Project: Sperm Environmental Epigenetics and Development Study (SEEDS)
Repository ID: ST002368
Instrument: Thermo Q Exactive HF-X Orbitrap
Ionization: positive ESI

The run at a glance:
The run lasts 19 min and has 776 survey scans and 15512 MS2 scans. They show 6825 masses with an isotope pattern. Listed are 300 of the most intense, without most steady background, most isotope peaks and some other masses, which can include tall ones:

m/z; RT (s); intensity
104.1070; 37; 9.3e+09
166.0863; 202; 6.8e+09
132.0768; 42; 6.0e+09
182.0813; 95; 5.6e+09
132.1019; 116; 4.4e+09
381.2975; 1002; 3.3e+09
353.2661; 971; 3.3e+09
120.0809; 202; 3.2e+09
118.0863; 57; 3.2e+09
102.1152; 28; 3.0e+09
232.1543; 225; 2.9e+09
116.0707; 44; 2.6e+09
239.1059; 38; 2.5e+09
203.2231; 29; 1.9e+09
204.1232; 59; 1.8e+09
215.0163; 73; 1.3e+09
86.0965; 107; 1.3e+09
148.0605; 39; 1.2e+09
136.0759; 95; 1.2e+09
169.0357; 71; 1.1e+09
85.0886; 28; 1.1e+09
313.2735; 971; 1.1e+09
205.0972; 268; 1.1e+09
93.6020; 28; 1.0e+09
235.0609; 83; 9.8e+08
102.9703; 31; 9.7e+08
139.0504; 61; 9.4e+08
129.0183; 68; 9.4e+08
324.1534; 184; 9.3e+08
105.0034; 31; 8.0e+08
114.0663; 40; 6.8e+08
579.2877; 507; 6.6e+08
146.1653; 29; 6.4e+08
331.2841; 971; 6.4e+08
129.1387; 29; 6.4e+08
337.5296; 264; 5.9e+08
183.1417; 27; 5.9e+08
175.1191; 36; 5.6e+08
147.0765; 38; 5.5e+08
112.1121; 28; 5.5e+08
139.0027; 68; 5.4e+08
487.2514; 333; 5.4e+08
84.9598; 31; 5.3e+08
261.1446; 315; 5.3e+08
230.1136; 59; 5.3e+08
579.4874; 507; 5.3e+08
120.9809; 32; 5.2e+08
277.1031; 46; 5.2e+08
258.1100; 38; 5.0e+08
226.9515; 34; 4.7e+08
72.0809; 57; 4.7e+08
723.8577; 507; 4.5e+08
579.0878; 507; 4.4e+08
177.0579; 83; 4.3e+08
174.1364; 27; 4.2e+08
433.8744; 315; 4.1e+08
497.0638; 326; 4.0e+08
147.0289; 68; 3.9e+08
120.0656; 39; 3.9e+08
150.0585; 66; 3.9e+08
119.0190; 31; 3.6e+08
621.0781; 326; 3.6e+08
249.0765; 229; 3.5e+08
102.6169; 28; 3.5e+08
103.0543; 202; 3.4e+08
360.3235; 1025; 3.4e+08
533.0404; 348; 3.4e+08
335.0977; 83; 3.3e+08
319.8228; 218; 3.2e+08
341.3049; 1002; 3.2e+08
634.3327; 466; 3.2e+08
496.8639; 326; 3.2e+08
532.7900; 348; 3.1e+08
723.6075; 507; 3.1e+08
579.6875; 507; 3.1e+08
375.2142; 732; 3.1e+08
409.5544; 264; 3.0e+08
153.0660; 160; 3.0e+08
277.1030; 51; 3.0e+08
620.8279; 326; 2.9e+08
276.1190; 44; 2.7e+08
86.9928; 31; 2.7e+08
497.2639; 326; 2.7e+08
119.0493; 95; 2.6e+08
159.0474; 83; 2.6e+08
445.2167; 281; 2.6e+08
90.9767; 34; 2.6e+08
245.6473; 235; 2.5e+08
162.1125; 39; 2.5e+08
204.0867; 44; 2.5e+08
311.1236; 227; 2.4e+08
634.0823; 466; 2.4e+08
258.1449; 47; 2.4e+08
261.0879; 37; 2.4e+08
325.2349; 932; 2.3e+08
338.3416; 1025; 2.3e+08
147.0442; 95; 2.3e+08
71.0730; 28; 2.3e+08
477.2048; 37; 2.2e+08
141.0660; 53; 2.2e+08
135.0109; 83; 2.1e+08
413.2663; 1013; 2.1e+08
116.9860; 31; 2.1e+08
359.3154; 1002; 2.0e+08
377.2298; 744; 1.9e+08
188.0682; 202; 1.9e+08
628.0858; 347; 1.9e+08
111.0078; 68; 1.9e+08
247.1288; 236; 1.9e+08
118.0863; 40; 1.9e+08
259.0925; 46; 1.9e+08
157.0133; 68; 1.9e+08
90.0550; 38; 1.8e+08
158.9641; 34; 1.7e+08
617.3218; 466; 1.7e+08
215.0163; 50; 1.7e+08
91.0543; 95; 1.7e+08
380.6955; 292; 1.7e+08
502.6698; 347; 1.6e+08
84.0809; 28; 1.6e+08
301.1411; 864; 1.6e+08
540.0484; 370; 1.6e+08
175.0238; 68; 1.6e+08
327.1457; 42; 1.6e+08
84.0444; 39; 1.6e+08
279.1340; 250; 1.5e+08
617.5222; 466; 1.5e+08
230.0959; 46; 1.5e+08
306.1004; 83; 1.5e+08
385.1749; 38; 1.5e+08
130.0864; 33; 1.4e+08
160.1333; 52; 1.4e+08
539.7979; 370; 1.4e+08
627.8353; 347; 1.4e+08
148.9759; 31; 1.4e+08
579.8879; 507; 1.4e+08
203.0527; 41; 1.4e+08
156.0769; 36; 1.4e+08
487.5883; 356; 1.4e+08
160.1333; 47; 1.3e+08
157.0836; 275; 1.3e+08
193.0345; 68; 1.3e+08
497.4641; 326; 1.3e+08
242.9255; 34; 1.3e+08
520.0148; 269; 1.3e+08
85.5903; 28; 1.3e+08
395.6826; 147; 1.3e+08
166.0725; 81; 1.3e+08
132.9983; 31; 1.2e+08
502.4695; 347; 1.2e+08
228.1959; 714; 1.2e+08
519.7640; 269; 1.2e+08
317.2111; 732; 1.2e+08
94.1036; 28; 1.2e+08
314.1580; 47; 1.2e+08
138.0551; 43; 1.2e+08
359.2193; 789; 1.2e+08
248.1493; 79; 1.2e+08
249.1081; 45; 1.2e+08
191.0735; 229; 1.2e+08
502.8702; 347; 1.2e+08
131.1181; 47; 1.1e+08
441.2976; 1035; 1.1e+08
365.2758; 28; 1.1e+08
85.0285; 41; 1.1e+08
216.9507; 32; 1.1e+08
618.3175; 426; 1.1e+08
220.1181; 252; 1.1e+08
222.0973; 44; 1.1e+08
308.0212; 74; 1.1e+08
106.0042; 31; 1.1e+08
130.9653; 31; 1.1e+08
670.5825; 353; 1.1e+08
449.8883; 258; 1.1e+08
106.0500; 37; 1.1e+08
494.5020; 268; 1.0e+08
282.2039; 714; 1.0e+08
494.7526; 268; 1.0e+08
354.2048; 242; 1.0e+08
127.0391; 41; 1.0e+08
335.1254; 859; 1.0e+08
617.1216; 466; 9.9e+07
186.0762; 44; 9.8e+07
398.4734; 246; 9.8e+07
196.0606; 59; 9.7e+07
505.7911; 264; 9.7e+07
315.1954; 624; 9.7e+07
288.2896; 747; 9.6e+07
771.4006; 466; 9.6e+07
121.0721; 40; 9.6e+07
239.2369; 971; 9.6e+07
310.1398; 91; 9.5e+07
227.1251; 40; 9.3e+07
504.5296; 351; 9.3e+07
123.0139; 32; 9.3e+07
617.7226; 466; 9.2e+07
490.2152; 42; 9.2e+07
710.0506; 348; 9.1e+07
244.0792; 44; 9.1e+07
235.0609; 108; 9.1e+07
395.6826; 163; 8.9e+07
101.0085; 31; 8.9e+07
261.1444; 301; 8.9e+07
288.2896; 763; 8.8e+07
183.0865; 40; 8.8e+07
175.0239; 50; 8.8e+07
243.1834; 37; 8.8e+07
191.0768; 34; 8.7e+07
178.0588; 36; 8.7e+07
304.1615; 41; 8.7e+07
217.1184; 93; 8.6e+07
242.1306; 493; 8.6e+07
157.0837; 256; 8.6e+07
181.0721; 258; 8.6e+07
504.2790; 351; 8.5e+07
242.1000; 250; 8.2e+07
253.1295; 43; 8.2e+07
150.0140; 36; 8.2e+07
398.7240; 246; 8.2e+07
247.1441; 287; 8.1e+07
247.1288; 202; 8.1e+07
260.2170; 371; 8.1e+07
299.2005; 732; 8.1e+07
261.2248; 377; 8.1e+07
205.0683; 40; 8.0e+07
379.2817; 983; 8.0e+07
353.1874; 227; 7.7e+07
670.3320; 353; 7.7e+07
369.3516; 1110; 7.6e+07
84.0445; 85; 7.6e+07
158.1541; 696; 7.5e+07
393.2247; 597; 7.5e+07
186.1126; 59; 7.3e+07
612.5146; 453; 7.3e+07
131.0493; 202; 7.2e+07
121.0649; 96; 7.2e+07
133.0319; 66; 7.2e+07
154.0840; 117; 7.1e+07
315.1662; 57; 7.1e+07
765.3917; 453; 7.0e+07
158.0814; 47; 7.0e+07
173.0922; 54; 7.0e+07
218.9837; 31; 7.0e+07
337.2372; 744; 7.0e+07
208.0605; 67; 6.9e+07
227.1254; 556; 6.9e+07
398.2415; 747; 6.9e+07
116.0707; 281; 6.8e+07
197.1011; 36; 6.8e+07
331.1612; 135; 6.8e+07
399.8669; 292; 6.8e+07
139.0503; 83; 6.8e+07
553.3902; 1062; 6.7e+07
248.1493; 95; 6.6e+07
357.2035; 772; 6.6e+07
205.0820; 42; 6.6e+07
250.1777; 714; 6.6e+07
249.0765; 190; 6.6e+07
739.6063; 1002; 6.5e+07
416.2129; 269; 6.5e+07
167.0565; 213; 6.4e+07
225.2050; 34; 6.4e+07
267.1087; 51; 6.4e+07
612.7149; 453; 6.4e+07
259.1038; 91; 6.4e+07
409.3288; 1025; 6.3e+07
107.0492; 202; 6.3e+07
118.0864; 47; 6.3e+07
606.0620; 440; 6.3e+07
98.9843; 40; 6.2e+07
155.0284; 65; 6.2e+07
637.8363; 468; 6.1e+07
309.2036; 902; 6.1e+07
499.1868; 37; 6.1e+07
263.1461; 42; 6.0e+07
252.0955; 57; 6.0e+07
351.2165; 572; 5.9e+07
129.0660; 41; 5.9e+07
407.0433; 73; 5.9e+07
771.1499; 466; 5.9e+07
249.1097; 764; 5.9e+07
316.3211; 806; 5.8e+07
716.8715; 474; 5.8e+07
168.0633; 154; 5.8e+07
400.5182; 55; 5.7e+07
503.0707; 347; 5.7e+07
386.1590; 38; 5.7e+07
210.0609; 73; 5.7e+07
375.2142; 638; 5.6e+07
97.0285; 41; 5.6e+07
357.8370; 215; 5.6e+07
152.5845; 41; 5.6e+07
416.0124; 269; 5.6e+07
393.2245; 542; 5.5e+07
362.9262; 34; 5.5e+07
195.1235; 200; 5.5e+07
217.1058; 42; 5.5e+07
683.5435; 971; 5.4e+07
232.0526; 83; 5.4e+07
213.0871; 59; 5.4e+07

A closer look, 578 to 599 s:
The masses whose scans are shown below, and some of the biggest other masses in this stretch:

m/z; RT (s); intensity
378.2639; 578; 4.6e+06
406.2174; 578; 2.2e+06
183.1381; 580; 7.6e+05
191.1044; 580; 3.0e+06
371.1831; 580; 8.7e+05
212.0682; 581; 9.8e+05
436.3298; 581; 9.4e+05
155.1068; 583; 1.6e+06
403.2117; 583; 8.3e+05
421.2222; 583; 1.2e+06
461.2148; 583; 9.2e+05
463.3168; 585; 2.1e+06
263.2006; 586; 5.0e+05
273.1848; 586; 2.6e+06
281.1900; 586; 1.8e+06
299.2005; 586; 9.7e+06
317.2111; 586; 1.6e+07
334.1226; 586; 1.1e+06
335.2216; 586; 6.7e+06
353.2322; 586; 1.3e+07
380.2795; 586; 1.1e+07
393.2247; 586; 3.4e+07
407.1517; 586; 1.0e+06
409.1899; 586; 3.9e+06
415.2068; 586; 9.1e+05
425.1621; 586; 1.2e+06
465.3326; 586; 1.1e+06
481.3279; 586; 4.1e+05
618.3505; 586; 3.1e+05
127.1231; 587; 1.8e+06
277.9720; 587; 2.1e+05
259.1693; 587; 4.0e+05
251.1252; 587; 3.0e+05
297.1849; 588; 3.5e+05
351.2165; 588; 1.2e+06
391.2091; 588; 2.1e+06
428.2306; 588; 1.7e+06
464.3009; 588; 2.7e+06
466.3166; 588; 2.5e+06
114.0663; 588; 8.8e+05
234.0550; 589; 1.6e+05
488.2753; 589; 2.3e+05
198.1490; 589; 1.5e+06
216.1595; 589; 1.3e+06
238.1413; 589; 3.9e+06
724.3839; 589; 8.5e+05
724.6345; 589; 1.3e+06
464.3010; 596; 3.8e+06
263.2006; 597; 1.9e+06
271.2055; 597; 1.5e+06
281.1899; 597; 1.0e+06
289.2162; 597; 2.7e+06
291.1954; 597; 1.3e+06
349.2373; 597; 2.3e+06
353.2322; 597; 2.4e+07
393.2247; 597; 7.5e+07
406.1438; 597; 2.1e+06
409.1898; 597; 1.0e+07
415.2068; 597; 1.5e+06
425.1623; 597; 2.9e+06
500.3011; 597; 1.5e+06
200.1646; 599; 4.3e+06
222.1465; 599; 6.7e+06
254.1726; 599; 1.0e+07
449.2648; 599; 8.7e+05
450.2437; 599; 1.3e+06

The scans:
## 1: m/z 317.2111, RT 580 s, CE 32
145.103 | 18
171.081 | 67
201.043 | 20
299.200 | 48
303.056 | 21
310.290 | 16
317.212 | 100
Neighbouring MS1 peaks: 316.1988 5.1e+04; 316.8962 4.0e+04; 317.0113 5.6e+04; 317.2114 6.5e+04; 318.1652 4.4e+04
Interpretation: Ion formula C20H29O3+; adduct and structure open.
Assigned peaks:
  171.081 C12H11O+ loss of C8H18O2
  299.200 C20H27O2+ loss of H2O
  317.212 C20H29O3+ precursor
Candidates for C20H28O3 [M+H]+, with the chance of each:
  CC12C=CC(O)C(O)=C1C=CC1C2CCC2(C)C(CO)CCC12 0.11
  CC(C)(O)c1ccc2c(c1)CCC1C(C)(C(=O)O)CCCC21C 0.08
  other 0.81

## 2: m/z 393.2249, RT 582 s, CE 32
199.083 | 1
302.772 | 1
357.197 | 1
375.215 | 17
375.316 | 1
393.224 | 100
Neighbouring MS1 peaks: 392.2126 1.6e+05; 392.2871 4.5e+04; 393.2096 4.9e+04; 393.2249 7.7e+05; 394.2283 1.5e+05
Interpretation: Tentative composition C20H34NaO6+.
Assigned peaks:
  375.215 C20H32NaO5+ loss of H2O
  393.224 C20H34NaO6+ precursor
Candidates for C20H34O6 [M+Na]+, with the chance of each:
  grayanotoxin III, CC1(O)CC23CC(O)C4(O)C(CC(O)C4(C)C)C(C)(O)C2CCC1C3O 0.23
  CC1(O)CC23CC1CCC2C(C)(O)C1CC(O)C(C)(C)C1(O)C(O)C3O 0.16
  Kalmanol, CC1(O)CC2(O)CC(O)C3(O)C(CC(O)C3(C)C)C(C)(O)C3CCC1C32 0.11
  other 0.50

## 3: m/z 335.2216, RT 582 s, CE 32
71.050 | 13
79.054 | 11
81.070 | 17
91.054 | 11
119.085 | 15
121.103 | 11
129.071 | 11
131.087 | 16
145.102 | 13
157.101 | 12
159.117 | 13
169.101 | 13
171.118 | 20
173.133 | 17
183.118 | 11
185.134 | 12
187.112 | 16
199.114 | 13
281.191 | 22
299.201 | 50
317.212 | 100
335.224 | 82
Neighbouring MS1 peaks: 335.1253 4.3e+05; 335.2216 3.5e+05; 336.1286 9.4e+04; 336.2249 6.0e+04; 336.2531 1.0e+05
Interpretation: Ion formula C20H31O4+; adduct and structure open.
Assigned peaks:
  71.050 C4H7O+
  79.054 C6H7+
  81.070 C6H9+
  91.054 C7H7+
  119.085 C9H11+
  145.102 C11H13+ loss of C9H18O4
  157.101 C12H13+ loss of C8H18O4
  159.117 C12H15+ loss of C8H16O4
  169.101 C13H13+
  171.118 C13H15+ loss of C7H16O4
  173.133 C13H17+ loss of C7H14O4
  183.118 C14H15+
  187.112 C13H15O+ loss of C7H16O3
  281.191 C20H25O+ loss of 3 H2O
  299.201 C20H27O2+ loss of 2 H2O
  317.212 C20H29O3+ loss of H2O
  335.224 C20H31O4+ precursor

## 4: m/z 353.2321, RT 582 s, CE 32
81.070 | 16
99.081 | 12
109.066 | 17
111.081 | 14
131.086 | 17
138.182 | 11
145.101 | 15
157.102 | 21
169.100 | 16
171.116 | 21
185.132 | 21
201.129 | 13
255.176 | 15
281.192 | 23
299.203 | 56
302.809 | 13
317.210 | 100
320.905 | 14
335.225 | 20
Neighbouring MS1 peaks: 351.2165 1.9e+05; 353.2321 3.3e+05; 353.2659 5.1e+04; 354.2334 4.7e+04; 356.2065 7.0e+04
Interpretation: Ion C20H33O5+, likely [M+H]+ of C20H32O5; structure open.

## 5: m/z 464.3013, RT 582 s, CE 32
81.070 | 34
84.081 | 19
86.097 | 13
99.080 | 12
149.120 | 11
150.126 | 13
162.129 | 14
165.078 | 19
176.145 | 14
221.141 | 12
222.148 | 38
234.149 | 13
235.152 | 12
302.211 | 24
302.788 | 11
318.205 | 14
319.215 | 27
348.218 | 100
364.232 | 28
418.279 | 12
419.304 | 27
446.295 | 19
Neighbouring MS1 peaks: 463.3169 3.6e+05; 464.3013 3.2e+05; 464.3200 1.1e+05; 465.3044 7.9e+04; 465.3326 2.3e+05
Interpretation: Formula candidates: C26H42NO6+, score 0.70. If C26H42NO6+: peaks explained: 348.218 C20H30NO4+, 302.211 C19H28NO2+, 234.149 C14H20NO2+, 222.148 C13H20NO2+, 99.080 C6H11O+, 86.097 C5H12N+, 84.081 C5H10N+, 81.070 C6H9+. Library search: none.

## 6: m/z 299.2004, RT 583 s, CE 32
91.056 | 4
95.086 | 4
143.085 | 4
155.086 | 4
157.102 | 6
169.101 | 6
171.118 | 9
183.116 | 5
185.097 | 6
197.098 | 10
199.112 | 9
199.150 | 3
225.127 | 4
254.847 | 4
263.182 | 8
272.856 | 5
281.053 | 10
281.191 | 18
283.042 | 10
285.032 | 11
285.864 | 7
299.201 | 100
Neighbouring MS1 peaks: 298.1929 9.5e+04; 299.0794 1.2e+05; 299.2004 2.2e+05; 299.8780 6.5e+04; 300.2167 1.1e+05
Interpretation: Ion formula C20H27O2+; adduct and structure open. A better scan would help confirm this. The spectrum may be mixed.

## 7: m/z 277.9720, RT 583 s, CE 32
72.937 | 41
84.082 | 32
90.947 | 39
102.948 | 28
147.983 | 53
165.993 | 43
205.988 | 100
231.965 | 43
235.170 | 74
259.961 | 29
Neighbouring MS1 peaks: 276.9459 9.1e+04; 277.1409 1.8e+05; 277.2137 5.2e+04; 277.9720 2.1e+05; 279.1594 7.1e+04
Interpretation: Likely inorganic or metal-containing ion.

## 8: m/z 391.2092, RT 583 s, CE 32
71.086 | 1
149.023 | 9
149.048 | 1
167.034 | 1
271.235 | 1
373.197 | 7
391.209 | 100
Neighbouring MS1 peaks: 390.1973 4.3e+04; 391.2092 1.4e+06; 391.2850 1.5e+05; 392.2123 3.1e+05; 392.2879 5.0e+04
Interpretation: Ion C20H32NaO6+, likely [M+Na]+ of C20H32O6; structure open. A better scan would help confirm this.
Assigned peaks:
  71.086 C5H11+
  149.023 C8H5O3+
  167.034 C8H7O4+
  391.209 C20H32NaO6+ precursor
Candidates for C20H32O6 [M+Na]+, with the chance of each:
  20-hydroxy-PGE2 (LMFA03010014), O=C(O)CCCC=CCC1C(=O)CC(O)C1C=CC(O)CCCCCO 0.06
  19(R)-hydroxy Prostaglandin E2, CC(O)CCCC(O)C=CC1C(O)CC(=O)C1CC=CCCCC(=O)O 0.05
  15S-hydroperoxy-PGE2, CCCCCC(C=CC1C(O)CC(=O)C1CC=CCCCC(=O)O)OO 0.04
  other 0.85

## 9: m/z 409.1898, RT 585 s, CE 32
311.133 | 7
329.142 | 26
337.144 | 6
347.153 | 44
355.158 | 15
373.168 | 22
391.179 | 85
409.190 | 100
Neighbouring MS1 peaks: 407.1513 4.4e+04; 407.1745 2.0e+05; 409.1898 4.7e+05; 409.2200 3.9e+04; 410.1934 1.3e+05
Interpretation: Likely metal adduct ion.

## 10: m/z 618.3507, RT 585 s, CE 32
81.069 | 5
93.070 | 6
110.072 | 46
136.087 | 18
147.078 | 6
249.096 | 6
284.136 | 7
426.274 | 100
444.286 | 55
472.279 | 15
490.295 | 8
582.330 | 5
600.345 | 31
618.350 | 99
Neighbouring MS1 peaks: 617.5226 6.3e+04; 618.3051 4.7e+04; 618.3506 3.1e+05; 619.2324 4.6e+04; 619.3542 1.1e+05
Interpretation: Small ions: 136.087 C7H10N3+, 110.072 C5H8N3+, 93.070 C7H9+. Possible markers: 110.072 (histidine immonium). Formula: undetermined. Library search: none.

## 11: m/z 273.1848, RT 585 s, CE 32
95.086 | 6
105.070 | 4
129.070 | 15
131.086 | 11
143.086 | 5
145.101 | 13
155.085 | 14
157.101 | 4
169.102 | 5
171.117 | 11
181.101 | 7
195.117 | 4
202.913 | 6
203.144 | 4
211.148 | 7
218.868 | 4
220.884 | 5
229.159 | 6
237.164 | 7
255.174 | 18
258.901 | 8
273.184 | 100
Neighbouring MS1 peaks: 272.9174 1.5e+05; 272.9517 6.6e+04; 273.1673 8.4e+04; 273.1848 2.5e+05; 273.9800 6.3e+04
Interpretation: Ion formula C18H25O2+; adduct and structure open.
Assigned peaks:
  95.086 C7H11+ loss of C11H14O2
  105.070 C8H9+ loss of C10H16O2
  129.070 C10H9+ loss of C8H16O2
  131.086 C10H11+ loss of C8H14O2
  143.086 C11H11+ loss of C7H14O2
  145.101 C11H13+ loss of C7H12O2
  155.085 C12H11+ loss of C6H14O2
  157.101 C12H13+ loss of C6H12O2
  169.102 C13H13+ loss of C5H12O2
  171.117 C13H15+ loss of C5H10O2
  195.117 C15H15+
  211.148 C16H19+ loss of C2H6O2
  229.159 C16H21O+ loss of C2H4O
  237.164 C18H21+ loss of 2 H2O
  255.174 C18H23O+ loss of H2O
  273.184 C18H25O2+ precursor

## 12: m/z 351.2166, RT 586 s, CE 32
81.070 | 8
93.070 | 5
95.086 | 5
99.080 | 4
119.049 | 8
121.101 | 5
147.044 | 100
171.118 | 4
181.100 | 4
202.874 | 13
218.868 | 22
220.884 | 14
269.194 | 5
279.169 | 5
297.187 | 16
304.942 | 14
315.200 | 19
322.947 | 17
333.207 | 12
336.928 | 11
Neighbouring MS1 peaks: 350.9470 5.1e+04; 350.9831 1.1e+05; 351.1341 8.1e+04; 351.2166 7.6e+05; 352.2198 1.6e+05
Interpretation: Ion formula C20H31O5+; adduct and structure open.

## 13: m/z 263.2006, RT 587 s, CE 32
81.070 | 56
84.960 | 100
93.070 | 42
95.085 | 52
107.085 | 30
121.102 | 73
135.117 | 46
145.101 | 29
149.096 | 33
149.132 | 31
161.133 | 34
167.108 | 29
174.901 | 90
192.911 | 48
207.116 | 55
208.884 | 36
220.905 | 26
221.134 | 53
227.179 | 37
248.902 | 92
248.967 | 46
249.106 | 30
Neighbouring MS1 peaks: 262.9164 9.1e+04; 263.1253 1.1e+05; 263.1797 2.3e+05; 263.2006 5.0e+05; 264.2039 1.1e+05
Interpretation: Tentative composition C17H27O2+. The spectrum may be mixed.

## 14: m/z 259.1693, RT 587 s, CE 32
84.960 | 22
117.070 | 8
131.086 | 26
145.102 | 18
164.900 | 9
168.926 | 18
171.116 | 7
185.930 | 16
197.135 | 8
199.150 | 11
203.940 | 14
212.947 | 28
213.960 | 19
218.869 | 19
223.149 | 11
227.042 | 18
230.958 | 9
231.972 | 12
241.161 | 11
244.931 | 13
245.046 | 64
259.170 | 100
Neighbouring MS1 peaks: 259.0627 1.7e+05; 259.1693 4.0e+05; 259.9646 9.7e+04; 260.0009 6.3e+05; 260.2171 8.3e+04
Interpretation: Ion formula C17H23O2+; adduct and structure open. A better scan would help confirm this. Some main peaks are unassigned, so the spectrum may be mixed.

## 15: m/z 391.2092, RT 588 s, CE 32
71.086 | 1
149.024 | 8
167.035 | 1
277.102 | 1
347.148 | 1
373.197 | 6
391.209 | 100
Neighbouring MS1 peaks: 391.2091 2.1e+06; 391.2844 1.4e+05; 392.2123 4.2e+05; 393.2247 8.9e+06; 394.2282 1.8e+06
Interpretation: Ion C20H32NaO6+, likely [M+Na]+ of C20H32O6; structure open. A better scan would help confirm this.
Assigned peaks:
  71.086 C5H11+
  149.024 C8H5O3+
  167.035 C8H7O4+
  391.209 C20H32NaO6+ precursor
Candidates for C20H32O6 [M+Na]+, with the chance of each:
  20-hydroxy-PGE2 (LMFA03010014), O=C(O)CCCC=CCC1C(=O)CC(O)C1C=CC(O)CCCCCO 0.06
  19(R)-hydroxy Prostaglandin E2, CC(O)CCCC(O)C=CC1C(O)CC(=O)C1CC=CCCCC(=O)O 0.05
  15S-hydroperoxy-PGE2, CCCCCC(C=CC1C(O)CC(=O)C1CC=CCCCC(=O)O)OO 0.04
  other 0.85

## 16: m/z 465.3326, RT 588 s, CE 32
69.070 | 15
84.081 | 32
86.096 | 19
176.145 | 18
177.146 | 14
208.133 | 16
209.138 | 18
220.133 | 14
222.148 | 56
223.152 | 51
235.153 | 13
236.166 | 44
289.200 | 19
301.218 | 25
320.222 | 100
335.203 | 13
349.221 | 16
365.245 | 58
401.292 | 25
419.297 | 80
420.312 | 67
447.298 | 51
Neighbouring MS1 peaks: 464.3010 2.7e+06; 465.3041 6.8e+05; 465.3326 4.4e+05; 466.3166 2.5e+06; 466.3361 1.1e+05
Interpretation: Neutral losses: CH3NO to 420.312. Small ions: 86.096 C5H12N+, 84.081 C5H10N+, 69.070 C5H9+. Possible markers: 86.096 (leucine or isoleucine immonium), 84.081 (lysine or pipecolate immonium). Formula: undetermined. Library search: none. The spectrum may be mixed.

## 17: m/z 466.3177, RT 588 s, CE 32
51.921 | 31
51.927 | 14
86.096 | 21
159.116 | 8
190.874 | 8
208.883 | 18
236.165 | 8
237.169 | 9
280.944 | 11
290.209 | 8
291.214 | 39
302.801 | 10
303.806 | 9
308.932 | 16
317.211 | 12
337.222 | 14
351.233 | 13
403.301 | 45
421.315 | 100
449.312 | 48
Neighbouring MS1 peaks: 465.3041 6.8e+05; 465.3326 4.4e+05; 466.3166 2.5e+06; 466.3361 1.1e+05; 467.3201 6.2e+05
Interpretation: Tentative composition C26H44NO6+. A better scan would help confirm this.

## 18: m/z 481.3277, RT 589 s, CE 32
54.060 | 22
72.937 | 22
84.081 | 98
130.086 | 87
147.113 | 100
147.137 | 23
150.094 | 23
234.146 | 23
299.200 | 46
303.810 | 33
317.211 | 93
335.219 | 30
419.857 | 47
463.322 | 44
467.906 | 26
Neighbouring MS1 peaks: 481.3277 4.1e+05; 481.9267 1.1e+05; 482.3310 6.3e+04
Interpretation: Tentative composition C26H45N2O6+.
Assigned peaks:
  84.081 C5H10N+
  130.086 C6H12NO2+
  147.113 C6H15N2O2+
  147.137 C8H19O2+
  317.211 C20H29O3+ loss of C6H16N2O3
  335.219 C15H31N2O6+ loss of C11H14

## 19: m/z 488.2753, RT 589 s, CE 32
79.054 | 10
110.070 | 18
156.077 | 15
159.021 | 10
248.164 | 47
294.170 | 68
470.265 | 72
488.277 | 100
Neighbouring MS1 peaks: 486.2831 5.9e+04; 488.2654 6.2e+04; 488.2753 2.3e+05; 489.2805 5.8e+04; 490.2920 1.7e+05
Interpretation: Neutral losses: H2O to 470.265. Formula candidates: C26H38N3O6+, score 0.76. Top candidate: [M+H]+ of C26H37N3O6. If C26H38N3O6+: peaks explained: 470.265 C26H36N3O5+, 294.170 C16H24NO4+, 248.164 C15H22NO2+, 156.077 C6H10N3O2+, 110.070 C5H8N3+, 79.054 C6H7+. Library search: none.

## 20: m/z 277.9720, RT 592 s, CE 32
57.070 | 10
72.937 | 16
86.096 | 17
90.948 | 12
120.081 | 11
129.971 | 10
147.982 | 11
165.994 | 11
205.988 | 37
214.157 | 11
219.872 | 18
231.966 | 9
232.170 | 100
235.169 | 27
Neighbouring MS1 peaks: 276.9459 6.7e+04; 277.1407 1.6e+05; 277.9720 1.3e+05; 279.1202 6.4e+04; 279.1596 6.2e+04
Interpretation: Likely inorganic or metal-containing ion. A better scan would help confirm this.

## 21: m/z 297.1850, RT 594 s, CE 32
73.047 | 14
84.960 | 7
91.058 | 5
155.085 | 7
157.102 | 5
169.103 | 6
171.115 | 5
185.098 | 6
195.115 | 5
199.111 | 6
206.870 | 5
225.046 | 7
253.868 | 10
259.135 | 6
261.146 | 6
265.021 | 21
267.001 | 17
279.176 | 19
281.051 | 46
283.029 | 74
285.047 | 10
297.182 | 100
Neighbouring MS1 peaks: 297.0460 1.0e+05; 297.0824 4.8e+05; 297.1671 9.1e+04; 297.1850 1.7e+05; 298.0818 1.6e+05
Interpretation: Small ions: 155.085 C12H11+. Formula: undetermined. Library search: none. The spectrum may be mixed.

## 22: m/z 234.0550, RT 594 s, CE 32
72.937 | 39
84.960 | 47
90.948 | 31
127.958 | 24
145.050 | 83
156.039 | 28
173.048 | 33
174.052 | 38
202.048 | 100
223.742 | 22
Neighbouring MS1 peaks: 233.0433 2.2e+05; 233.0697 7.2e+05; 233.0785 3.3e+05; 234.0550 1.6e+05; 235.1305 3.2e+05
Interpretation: Reads as iron adduct ion (FeC8H18O4+). A better scan would help confirm this. The spectrum may be mixed.

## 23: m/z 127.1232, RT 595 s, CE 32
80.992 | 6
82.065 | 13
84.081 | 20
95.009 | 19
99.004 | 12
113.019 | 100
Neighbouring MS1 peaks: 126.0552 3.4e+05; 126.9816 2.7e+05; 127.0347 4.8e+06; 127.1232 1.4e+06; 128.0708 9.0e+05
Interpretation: Tentative composition C7H15N2+. The call may need more than this one scan. Some main peaks are unassigned, so the spectrum may be mixed. The spectrum may be mixed.

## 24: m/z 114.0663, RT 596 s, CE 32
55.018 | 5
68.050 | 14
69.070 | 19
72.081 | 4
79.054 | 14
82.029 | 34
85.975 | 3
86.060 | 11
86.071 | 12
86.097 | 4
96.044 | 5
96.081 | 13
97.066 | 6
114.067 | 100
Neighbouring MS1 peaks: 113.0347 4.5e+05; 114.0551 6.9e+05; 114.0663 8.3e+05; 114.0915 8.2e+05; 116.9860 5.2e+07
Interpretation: Ion formula C4H8N3O+; adduct and structure open. The spectrum may be mixed.

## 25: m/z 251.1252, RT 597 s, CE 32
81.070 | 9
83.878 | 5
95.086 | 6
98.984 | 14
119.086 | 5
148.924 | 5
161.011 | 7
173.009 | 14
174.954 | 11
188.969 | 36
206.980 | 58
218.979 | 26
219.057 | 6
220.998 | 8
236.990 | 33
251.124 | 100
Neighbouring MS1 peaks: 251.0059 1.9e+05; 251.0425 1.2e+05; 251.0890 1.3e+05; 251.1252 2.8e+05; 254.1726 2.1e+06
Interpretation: Small ions: 95.086 C7H11+, 81.070 C6H9+. Formula: undetermined. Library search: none. The spectrum may be mixed.

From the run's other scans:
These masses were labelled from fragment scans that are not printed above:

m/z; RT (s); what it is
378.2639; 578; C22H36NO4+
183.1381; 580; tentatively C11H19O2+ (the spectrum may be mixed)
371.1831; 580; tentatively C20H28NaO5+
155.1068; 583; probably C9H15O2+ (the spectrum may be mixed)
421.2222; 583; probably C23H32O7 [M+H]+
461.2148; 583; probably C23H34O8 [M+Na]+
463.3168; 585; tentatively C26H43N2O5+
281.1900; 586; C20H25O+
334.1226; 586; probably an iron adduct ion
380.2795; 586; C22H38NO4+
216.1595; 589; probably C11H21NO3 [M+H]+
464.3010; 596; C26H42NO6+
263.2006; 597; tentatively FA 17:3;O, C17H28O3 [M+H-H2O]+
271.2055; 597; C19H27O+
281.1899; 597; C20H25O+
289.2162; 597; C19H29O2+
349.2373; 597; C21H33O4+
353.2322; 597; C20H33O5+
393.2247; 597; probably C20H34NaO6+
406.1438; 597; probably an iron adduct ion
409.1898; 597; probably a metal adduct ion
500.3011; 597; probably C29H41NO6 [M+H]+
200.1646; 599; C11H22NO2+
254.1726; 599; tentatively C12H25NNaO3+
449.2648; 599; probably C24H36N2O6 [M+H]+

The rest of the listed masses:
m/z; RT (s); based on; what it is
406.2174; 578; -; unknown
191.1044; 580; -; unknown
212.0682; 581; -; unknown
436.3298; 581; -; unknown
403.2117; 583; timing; probably [M+H-H2O]+ of the molecule that gives 421.2222 (C23H32O7)
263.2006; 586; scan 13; tentatively C17H27O2+ (the spectrum may be mixed)
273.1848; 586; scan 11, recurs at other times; C18H25O2+ (perhaps background, or a peak's tail)
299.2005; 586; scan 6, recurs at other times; probably C20H27O2+ (the spectrum may be mixed) (perhaps background, or a peak's tail)
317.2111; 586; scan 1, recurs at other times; C20H29O3+ (perhaps background, or a peak's tail)
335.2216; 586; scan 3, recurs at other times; C20H31O4+ (perhaps background, or a peak's tail)
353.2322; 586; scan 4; probably C20H32O5 [M+H]+
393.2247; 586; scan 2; tentatively C20H34NaO6+
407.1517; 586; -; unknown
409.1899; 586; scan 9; probably a metal adduct ion
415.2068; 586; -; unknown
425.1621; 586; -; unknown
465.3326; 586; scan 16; unknown
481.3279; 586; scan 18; tentatively C26H45N2O6+
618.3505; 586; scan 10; unknown
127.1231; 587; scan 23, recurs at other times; tentatively C7H15N2+ (the spectrum may be mixed) (perhaps background, or a peak's tail)
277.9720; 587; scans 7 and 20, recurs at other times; probably an inorganic or metal-containing ion (perhaps background, or a peak's tail)
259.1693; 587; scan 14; probably C17H23O2+ (the spectrum may be mixed)
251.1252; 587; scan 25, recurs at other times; unknown (perhaps background, or a peak's tail)
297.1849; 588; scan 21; unknown
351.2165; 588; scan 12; probably C20H31O5+
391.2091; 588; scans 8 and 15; probably C20H32O6 [M+Na]+
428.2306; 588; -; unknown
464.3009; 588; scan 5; unknown
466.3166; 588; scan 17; tentatively C26H44NO6+
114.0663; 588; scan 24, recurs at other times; probably C4H8N3O+ (the spectrum may be mixed) (perhaps background, or a peak's tail)
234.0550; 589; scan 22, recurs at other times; probably an iron adduct ion (perhaps background, or a peak's tail)
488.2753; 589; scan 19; unknown
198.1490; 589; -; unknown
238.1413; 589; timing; probably [M+Na]+ of the molecule that gives 216.1595 (C11H21NO3)
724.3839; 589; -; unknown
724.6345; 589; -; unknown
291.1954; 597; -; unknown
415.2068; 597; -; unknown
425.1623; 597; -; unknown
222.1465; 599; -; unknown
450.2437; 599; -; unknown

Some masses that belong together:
- At 583 s, 2 masses probably come from one molecule, C23H32O7: 421.2222 [M+H]+ and 403.2117 [M+H-H2O]+.
- At 589 s, 2 masses probably come from one molecule, C11H21NO3: 216.1595 [M+H]+ and 238.1413 [M+Na]+.